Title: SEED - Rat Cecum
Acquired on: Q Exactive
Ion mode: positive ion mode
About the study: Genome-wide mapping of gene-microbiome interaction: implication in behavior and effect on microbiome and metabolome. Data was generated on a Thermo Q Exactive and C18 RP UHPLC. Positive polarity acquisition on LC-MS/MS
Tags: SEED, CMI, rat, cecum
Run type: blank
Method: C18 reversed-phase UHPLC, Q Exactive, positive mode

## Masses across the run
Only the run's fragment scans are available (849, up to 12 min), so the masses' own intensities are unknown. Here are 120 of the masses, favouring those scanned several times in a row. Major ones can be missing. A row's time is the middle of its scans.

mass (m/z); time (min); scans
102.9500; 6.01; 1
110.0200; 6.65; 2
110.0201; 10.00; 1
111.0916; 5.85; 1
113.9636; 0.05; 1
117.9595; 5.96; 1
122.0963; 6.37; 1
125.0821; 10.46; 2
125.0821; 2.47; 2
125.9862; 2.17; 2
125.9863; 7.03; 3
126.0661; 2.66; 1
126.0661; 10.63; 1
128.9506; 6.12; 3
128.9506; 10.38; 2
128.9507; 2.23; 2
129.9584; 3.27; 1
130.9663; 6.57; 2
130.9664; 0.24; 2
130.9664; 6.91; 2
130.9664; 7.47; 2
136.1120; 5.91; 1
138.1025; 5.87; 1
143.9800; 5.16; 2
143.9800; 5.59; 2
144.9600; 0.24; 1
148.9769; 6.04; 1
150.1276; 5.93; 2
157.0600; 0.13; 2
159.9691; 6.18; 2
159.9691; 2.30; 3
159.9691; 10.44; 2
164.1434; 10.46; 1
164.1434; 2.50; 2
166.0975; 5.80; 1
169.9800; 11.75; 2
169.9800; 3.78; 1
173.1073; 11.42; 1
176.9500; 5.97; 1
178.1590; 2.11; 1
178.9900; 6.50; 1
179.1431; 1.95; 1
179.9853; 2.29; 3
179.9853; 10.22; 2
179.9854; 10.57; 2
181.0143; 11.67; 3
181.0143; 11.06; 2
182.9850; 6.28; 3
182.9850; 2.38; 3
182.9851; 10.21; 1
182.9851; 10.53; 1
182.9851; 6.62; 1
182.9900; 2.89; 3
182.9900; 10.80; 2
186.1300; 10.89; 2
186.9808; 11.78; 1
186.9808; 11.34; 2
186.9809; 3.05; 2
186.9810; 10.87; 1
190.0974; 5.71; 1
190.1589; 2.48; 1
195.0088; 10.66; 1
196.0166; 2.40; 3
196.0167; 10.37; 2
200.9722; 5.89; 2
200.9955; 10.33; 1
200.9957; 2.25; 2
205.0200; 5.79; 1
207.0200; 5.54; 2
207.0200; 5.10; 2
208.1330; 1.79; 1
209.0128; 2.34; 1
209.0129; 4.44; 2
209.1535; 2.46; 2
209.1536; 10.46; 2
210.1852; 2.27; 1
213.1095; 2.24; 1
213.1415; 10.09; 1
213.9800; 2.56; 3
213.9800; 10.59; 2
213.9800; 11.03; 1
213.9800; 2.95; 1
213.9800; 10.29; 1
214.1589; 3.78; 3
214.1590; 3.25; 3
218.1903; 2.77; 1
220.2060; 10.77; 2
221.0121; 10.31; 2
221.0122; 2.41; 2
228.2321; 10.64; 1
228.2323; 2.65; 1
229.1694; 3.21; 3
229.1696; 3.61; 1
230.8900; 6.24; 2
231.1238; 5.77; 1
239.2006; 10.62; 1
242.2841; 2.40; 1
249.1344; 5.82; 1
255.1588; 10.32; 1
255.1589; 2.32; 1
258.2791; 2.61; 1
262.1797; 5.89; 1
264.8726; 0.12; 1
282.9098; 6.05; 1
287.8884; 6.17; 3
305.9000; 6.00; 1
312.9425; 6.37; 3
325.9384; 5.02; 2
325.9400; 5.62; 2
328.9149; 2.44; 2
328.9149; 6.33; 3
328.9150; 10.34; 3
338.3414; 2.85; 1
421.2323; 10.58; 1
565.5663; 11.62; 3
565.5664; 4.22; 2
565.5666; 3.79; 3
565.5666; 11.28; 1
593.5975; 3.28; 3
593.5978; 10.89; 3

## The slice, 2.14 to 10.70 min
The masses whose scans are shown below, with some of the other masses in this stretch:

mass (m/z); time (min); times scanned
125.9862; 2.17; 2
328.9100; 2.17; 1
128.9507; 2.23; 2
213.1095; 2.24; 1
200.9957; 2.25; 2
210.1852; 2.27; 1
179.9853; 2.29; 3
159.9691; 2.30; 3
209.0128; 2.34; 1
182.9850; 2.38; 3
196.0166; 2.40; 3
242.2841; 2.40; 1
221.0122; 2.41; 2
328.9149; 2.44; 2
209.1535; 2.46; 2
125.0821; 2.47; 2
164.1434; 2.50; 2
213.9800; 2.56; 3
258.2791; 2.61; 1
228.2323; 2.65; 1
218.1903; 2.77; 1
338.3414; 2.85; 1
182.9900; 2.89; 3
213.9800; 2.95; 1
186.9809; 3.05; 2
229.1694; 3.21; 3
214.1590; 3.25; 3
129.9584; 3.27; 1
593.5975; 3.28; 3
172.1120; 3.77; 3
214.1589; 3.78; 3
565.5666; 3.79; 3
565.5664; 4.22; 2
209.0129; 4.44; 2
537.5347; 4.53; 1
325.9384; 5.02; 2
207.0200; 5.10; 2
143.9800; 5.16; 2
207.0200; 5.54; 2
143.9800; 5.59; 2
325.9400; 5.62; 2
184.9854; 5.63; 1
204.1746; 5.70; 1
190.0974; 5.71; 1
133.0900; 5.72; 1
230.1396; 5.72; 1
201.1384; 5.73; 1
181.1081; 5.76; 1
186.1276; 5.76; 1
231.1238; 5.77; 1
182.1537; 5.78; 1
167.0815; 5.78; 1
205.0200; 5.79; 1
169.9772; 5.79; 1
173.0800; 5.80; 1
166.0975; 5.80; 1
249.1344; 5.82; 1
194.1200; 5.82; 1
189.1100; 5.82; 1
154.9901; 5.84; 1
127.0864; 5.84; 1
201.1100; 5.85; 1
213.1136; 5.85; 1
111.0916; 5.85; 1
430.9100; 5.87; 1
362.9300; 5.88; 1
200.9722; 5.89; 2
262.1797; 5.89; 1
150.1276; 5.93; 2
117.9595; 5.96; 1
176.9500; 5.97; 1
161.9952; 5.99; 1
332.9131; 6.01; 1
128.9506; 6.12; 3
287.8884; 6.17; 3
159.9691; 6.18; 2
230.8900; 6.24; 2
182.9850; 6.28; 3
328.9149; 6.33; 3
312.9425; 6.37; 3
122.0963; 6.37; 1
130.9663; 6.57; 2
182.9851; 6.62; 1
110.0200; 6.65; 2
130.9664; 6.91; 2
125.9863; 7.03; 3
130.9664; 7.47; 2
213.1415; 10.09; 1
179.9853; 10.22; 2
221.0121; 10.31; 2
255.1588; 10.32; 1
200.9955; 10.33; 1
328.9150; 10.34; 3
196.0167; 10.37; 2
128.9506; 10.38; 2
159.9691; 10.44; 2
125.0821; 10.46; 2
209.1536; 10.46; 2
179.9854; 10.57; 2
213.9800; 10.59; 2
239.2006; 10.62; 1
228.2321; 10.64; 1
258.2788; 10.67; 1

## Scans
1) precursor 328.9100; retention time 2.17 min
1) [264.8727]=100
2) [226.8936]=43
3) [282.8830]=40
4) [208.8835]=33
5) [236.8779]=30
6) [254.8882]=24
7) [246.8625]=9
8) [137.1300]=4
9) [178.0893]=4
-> Reads as inorganic or metal-containing ion. Confidence 0.80.

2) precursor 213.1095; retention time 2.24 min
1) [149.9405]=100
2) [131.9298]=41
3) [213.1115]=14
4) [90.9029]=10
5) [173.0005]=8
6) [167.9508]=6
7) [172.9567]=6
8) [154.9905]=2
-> Reads as inorganic or metal-containing ion. Confidence 0.80.

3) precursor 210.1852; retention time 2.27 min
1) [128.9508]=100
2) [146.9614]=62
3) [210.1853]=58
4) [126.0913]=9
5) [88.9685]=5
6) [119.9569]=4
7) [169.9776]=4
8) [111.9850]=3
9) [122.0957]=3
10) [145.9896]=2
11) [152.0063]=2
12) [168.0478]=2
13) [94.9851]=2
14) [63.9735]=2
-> Reads as inorganic or metal-containing ion. Confidence 0.80.

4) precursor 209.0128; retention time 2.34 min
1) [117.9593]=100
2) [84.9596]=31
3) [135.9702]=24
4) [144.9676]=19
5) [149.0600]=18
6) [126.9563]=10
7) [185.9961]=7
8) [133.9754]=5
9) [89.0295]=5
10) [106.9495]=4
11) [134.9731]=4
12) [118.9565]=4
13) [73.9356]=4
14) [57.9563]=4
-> Reads as inorganic or metal-containing ion. Confidence 0.80.

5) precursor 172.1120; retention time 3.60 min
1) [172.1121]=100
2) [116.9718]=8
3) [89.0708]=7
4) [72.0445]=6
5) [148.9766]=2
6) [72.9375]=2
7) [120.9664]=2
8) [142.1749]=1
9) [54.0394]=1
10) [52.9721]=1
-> Not annotated.

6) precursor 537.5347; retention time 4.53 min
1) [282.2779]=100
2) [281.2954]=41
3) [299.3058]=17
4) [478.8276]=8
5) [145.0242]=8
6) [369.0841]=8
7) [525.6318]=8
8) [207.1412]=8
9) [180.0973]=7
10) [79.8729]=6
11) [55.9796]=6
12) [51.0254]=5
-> [M+H]+ of C34H68N2O2; a weak lead is N-[2-(hexadecanoylamino)ethyl]hexadecanamide, CCCCCCCCCCCCCCCC(=O)NCCNC(=O)CCCCCCCCCCCCCCC or something close to it. Confidence 0.68. Class: Fatty Acyls. A better scan would help confirm this.
Peaks: 281.2954: C18H37N2+ | 282.2779: C18H36NO+ | 299.3058: C18H39N2O+

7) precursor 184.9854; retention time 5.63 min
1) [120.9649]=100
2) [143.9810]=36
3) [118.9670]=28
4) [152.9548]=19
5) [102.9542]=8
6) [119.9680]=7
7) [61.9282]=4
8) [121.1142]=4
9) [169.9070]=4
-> Reads as inorganic or metal-containing ion. Confidence 0.80.

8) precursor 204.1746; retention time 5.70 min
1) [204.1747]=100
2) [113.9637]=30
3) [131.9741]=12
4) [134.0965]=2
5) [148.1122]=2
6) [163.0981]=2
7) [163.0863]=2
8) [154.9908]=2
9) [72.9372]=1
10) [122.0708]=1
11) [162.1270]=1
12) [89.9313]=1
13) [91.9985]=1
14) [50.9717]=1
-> Best ion formula, uncertain: C14H22N+. A better scan would help confirm this.

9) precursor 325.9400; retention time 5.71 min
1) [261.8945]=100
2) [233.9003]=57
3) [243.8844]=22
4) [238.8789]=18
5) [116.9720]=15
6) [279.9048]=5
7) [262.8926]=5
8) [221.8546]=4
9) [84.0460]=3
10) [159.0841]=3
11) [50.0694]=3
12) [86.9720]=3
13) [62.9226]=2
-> Reads as inorganic or metal-containing ion. Confidence 0.80.

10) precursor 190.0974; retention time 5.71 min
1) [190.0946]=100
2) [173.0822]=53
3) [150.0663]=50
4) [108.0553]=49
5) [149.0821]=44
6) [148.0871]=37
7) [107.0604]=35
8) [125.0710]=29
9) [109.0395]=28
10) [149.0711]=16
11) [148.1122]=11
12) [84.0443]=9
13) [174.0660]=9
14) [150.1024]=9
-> C10H12N3O+; most likely C10H11N3O as [M+H]+. No structure assigned. Confidence 0.94. Class: Diazines.
Peaks: 84.0443: C4H6NO+ (C6H6N2 lost) | 107.0604: C6H7N2+ (C4H5NO lost) | 108.0553: C5H6N3+ (C5H6O lost) | 109.0395: C5H5N2O+ (C5H7N lost) | 125.0710: C6H9N2O+ (C4H3N lost) | 148.0871: C8H10N3+ (C2H2O lost) | 149.0711: C8H9N2O+ (C2H3N lost) | 150.0663: C7H8N3O+ (C3H4 lost) | 174.0660: C9H8N3O+ (CH4 lost)
Candidates for C10H11N3O [M+H]+, with the chance of each: Cc1cc(C)n2c(=O)cc(C)nc2n1 (in silico) (0.15) | Cc1cc(=O)n2c3c(nc2[nH]1)CCC3 (0.04) | not listed (0.81)

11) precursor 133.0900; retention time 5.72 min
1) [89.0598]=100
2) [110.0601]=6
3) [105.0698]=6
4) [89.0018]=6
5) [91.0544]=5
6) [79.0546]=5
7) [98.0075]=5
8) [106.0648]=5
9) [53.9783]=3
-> No annotation.

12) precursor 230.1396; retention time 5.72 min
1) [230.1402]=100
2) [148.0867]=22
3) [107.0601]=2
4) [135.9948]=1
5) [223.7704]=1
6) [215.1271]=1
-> C12H16N5+; most likely C12H15N5 as [M+H]+. No structure assigned. Confidence 0.83.
Peaks: 107.0601: C6H7N2+ (C6H9N3 lost) | 148.0867: C8H10N3+ (C4H6N2 lost) | 230.1402: precursor

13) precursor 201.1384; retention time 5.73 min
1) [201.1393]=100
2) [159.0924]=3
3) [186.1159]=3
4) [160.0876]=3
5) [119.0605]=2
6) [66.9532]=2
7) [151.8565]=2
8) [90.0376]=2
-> C13H17N2+; most likely C13H16N2 as [M+H]+. No structure assigned.

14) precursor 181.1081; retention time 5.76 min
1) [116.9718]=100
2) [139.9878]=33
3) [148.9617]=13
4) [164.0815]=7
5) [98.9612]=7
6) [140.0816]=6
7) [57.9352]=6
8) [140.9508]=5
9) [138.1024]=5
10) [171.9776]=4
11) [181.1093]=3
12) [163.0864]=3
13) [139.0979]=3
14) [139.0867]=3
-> Best ion formula, uncertain: C8H13N4O+. Another ion of the same compound would help confirm this. Some main peaks are unassigned, so the spectrum may be mixed.

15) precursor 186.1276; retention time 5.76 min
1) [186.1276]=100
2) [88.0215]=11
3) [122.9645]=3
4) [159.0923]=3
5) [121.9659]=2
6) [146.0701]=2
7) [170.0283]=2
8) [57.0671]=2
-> Reads as inorganic or metal-containing ion. A better scan would help confirm this. Confidence 0.78.

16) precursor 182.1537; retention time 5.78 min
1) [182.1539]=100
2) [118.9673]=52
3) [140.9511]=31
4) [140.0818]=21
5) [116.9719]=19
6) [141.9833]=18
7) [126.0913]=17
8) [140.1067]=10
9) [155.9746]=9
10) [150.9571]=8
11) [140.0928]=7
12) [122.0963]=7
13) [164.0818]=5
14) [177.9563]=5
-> Reads as inorganic or metal-containing ion. A better scan would help confirm this. Confidence 0.78.

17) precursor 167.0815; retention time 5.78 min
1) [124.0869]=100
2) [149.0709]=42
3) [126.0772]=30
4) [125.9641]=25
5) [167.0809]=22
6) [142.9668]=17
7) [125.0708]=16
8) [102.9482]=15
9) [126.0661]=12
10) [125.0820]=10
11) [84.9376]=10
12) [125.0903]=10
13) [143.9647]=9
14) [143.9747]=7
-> Best ion formula, uncertain: C8H11N2O2+. This spectrum alone may not be enough to confirm it. Some main peaks are unassigned, so the spectrum may be mixed.

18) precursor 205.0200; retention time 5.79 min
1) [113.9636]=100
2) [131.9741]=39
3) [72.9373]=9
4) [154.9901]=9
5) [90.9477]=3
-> Reads as inorganic or metal-containing ion. Confidence 0.80.

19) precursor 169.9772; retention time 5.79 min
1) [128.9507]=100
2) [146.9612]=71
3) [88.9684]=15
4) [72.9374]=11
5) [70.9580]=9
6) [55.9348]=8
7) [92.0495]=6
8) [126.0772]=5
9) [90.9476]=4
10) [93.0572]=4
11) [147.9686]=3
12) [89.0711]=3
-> Reads as inorganic or metal-containing ion. Confidence 0.80.

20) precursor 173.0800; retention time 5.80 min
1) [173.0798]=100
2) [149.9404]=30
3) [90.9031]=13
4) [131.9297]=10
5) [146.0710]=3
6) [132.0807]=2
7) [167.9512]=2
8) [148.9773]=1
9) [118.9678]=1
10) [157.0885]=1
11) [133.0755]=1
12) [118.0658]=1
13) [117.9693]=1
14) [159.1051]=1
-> No confident match or formula.

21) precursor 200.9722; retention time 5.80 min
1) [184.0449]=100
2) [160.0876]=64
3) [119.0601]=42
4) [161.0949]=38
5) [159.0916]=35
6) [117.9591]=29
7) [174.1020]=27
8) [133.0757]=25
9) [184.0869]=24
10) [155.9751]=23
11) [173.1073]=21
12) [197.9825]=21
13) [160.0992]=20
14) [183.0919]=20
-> Reads as inorganic or metal-containing ion. A better scan would help confirm this. Confidence 0.78.

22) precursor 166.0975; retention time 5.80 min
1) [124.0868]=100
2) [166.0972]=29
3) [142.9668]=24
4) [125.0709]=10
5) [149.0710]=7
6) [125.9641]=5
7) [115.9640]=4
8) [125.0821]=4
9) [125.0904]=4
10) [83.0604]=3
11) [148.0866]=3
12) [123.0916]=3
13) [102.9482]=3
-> C8H12N3O+; most likely C8H11N3O as [M+H]+. No structure assigned. Confidence 0.87.
Peaks: 124.0868: C6H10N3+ (C2H2O lost) | 125.0709: C6H9N2O+ (C2H3N lost) | 149.0710: C8H9N2O+ (NH3 lost) | 166.0972: precursor
Candidates for C8H11N3O [M+H]+, with the chance of each: N-(2,5-dimethylpyrimidin-4-yl)acetamide, CC(=O)Nc1nc(C)ncc1C (in silico) (0.08) | N-(4,6-dimethylpyrimidin-2-yl)acetamide, CC(=O)Nc1nc(C)cc(C)n1 (0.04) | not listed (0.88)

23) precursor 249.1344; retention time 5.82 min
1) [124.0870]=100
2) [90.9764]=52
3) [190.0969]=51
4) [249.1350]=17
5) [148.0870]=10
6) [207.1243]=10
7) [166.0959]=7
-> Best ion formula, uncertain: C12H17N4O2+. Confidence 0.57.
Peaks: 124.0870: C6H10N3+ (C6H7NO2 lost) | 148.0870: C8H10N3+ (C4H7NO2 lost) | 190.0969: C10H12N3O+ (C2H5NO lost) | 207.1243: C10H15N4O+ (C2H2O lost) | 249.1350: precursor

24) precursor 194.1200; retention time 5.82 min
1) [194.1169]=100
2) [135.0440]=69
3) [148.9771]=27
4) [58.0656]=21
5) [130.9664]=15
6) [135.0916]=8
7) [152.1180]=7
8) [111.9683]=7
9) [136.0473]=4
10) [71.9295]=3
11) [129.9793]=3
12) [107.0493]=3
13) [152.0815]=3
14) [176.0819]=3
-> Not annotated.

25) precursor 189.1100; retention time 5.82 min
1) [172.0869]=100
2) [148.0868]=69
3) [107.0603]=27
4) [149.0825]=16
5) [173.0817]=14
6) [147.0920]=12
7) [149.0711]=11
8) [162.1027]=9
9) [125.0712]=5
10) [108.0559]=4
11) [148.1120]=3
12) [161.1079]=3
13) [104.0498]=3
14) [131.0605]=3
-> No confident match or formula.

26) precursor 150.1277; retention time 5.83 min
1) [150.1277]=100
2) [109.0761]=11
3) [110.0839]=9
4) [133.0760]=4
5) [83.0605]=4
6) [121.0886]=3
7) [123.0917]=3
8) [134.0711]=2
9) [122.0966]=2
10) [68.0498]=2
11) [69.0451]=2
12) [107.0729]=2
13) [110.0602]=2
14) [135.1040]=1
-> Ion formula C10H16N+; adduct and structure open.

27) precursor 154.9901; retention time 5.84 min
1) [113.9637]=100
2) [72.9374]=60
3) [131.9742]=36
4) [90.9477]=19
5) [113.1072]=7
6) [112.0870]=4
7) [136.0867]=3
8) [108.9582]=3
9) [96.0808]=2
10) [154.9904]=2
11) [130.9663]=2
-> Reads as inorganic or metal-containing ion. Confidence 0.80.

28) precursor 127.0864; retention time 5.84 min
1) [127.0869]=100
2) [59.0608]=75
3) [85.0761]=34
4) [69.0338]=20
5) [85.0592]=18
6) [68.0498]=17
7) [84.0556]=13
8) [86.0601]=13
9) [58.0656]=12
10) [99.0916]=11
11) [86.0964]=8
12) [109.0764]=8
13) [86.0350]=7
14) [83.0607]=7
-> C6H11N2O+; most likely C6H10N2O as [M+H]+. No structure assigned. Confidence 0.90.
Peaks: 58.0656: C3H8N+ (C3H3NO lost) | 59.0608: C2H7N2+ (C4H4O lost) | 68.0498: C4H6N+ (C2H5NO lost) | 69.0338: C4H5O+ (C2H6N2 lost) | 83.0607: C4H7N2+ (C2H4O lost) | 85.0761: C4H9N2+ (C2H2O lost) | 86.0601: C4H8NO+ (C2H3N lost) | 99.0916: C5H11N2+ (CO lost) | 109.0764: C6H9N2+ (H2O lost) | 127.0869: precursor
Candidates for C6H10N2O [M+H]+, with the chance of each: 2,4-dimethyl-4,5-dihydro-1H-pyrimidin-6-one, CC1=NC(C)CC(=O)N1 (0.45) | 2-methyl-1,4,5,6-tetrahydro-1,3-diazepin-7-one, CC1=NCCCC(=O)N1 (0.06) | not listed (0.49)

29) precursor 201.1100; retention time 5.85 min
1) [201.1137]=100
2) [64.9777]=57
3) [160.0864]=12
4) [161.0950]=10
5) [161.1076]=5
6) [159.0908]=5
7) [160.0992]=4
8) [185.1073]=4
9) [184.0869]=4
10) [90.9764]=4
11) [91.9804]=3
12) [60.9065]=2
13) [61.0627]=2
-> Unassigned.

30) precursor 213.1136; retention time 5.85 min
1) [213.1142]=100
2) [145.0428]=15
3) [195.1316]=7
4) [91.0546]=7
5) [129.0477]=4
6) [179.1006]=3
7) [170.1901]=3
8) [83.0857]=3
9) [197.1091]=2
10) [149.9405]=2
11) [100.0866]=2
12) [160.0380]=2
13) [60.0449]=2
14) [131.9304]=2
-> Reads as inorganic or metal-containing ion. A better scan would help confirm this. Confidence 0.78.

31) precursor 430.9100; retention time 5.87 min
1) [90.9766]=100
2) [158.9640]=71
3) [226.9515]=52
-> Reads as salt cluster ion. Confidence 0.80.

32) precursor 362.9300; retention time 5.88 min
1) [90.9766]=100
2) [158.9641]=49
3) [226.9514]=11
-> Reads as salt cluster ion. Confidence 0.97.

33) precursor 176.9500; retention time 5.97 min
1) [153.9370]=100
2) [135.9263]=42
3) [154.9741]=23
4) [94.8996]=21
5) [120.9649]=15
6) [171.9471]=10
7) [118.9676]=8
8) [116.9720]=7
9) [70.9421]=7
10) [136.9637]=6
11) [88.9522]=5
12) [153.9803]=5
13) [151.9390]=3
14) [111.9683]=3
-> Reads as inorganic or metal-containing ion. Confidence 0.80.

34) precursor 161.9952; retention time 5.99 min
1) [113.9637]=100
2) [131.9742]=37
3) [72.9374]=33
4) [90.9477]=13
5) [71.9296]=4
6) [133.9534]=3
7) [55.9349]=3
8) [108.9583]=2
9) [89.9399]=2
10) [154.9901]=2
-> Reads as inorganic or metal-containing ion. Confidence 0.80.

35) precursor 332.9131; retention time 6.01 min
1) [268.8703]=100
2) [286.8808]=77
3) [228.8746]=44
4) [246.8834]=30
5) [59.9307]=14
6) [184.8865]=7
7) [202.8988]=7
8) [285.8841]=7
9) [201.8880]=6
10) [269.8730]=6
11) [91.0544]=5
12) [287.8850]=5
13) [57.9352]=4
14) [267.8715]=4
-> Reads as inorganic or metal-containing ion. Confidence 0.80.

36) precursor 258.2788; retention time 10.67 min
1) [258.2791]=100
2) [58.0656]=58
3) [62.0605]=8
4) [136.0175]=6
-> C16H36NO+; most likely C16H35NO as [M+H]+. No structure assigned. Confidence 0.75.
Peaks: 58.0656: C3H8N+ | 62.0605: C2H8NO+ (C14H28 lost) | 258.2791: precursor

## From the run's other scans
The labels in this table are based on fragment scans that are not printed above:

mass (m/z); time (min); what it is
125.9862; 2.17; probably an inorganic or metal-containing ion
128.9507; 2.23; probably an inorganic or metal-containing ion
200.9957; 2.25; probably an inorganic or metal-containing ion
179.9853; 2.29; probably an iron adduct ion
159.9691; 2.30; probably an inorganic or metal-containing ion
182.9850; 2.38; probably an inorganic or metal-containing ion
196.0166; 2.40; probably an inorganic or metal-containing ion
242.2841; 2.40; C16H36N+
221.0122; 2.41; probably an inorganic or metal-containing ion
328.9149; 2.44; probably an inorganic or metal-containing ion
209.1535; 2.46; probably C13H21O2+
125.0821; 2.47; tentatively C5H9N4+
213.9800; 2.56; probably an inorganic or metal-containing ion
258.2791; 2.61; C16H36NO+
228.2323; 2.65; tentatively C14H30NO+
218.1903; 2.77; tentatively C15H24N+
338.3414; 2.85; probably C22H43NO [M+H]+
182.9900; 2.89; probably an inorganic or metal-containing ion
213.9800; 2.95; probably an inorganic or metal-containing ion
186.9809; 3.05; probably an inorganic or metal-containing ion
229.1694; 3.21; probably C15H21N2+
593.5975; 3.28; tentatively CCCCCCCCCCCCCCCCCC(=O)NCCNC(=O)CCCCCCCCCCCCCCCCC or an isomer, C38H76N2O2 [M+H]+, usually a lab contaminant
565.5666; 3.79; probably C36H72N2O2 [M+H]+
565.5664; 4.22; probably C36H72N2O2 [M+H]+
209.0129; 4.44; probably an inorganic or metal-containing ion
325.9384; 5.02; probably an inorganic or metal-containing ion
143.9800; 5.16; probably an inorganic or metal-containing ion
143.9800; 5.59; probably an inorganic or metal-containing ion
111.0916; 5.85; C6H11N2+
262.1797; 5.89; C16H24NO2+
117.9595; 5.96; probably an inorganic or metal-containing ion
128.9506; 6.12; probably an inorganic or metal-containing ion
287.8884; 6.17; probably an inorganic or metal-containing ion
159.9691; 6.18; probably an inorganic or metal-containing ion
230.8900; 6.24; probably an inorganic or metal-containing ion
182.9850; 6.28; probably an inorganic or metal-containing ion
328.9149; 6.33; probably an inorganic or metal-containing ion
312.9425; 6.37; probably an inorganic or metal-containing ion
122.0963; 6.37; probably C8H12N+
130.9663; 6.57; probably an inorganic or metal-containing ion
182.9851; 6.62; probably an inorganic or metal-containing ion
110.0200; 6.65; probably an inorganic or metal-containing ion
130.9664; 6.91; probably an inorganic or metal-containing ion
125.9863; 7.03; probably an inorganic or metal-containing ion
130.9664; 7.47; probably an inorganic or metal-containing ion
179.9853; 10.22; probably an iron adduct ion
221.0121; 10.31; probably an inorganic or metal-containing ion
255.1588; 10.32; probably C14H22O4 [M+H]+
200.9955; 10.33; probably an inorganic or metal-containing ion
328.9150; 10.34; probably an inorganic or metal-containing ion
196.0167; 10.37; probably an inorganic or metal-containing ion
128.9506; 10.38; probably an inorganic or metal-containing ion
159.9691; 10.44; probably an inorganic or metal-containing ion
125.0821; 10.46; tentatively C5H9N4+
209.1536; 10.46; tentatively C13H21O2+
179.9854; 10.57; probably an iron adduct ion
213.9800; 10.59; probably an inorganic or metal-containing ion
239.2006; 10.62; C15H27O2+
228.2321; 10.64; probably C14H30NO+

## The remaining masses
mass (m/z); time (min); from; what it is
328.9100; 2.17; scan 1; probably an inorganic or metal-containing ion
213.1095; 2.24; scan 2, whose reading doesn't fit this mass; unknown
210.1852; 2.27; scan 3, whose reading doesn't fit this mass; unknown
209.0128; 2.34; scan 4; probably an inorganic or metal-containing ion
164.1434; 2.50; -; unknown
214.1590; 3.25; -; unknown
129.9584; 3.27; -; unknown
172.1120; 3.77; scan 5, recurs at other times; unknown (perhaps background, or a peak's tail)
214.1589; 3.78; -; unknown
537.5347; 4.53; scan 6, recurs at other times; tentatively N-[2-(hexadecanoylamino)ethyl]hexadecanamide or an isomer, C34H68N2O2 [M+H]+, usually a lab contaminant (perhaps background, or a peak's tail)
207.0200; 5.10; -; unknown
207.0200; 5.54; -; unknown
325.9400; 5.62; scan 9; probably an inorganic or metal-containing ion
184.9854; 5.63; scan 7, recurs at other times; probably an inorganic or metal-containing ion (perhaps background, or a peak's tail)
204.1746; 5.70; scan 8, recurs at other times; tentatively C14H22N+ (perhaps background, or a peak's tail)
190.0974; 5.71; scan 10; probably C10H11N3O [M+H]+
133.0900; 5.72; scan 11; unknown
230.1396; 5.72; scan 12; probably C12H15N5 [M+H]+
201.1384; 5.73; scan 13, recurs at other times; probably C13H16N2 [M+H]+ (perhaps background, or a peak's tail)
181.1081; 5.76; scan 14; tentatively C8H13N4O+ (the spectrum may be mixed)
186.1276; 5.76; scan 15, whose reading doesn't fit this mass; unknown
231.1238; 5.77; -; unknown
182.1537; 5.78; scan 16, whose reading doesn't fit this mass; unknown
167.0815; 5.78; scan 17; tentatively C8H11N2O2+ (the spectrum may be mixed)
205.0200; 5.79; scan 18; probably an inorganic or metal-containing ion
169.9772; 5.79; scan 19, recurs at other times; probably an inorganic or metal-containing ion (perhaps background, or a peak's tail)
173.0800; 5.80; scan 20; unknown
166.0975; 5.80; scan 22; probably C8H11N3O [M+H]+
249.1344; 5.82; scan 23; tentatively C12H17N4O2+
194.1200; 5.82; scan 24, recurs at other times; unknown (perhaps background, or a peak's tail)
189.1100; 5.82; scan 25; unknown
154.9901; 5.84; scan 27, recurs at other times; probably an inorganic or metal-containing ion (perhaps background, or a peak's tail)
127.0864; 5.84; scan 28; probably C6H10N2O [M+H]+
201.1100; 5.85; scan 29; unknown
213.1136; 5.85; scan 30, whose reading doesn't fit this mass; unknown
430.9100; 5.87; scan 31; probably a salt cluster ion
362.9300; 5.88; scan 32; probably a salt cluster ion
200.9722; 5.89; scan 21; probably an inorganic or metal-containing ion
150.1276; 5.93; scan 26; probably C10H16N+
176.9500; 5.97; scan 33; probably an inorganic or metal-containing ion
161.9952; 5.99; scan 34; probably an inorganic or metal-containing ion
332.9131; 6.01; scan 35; probably an inorganic or metal-containing ion
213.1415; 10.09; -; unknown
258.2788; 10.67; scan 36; probably C16H35NO [M+H]+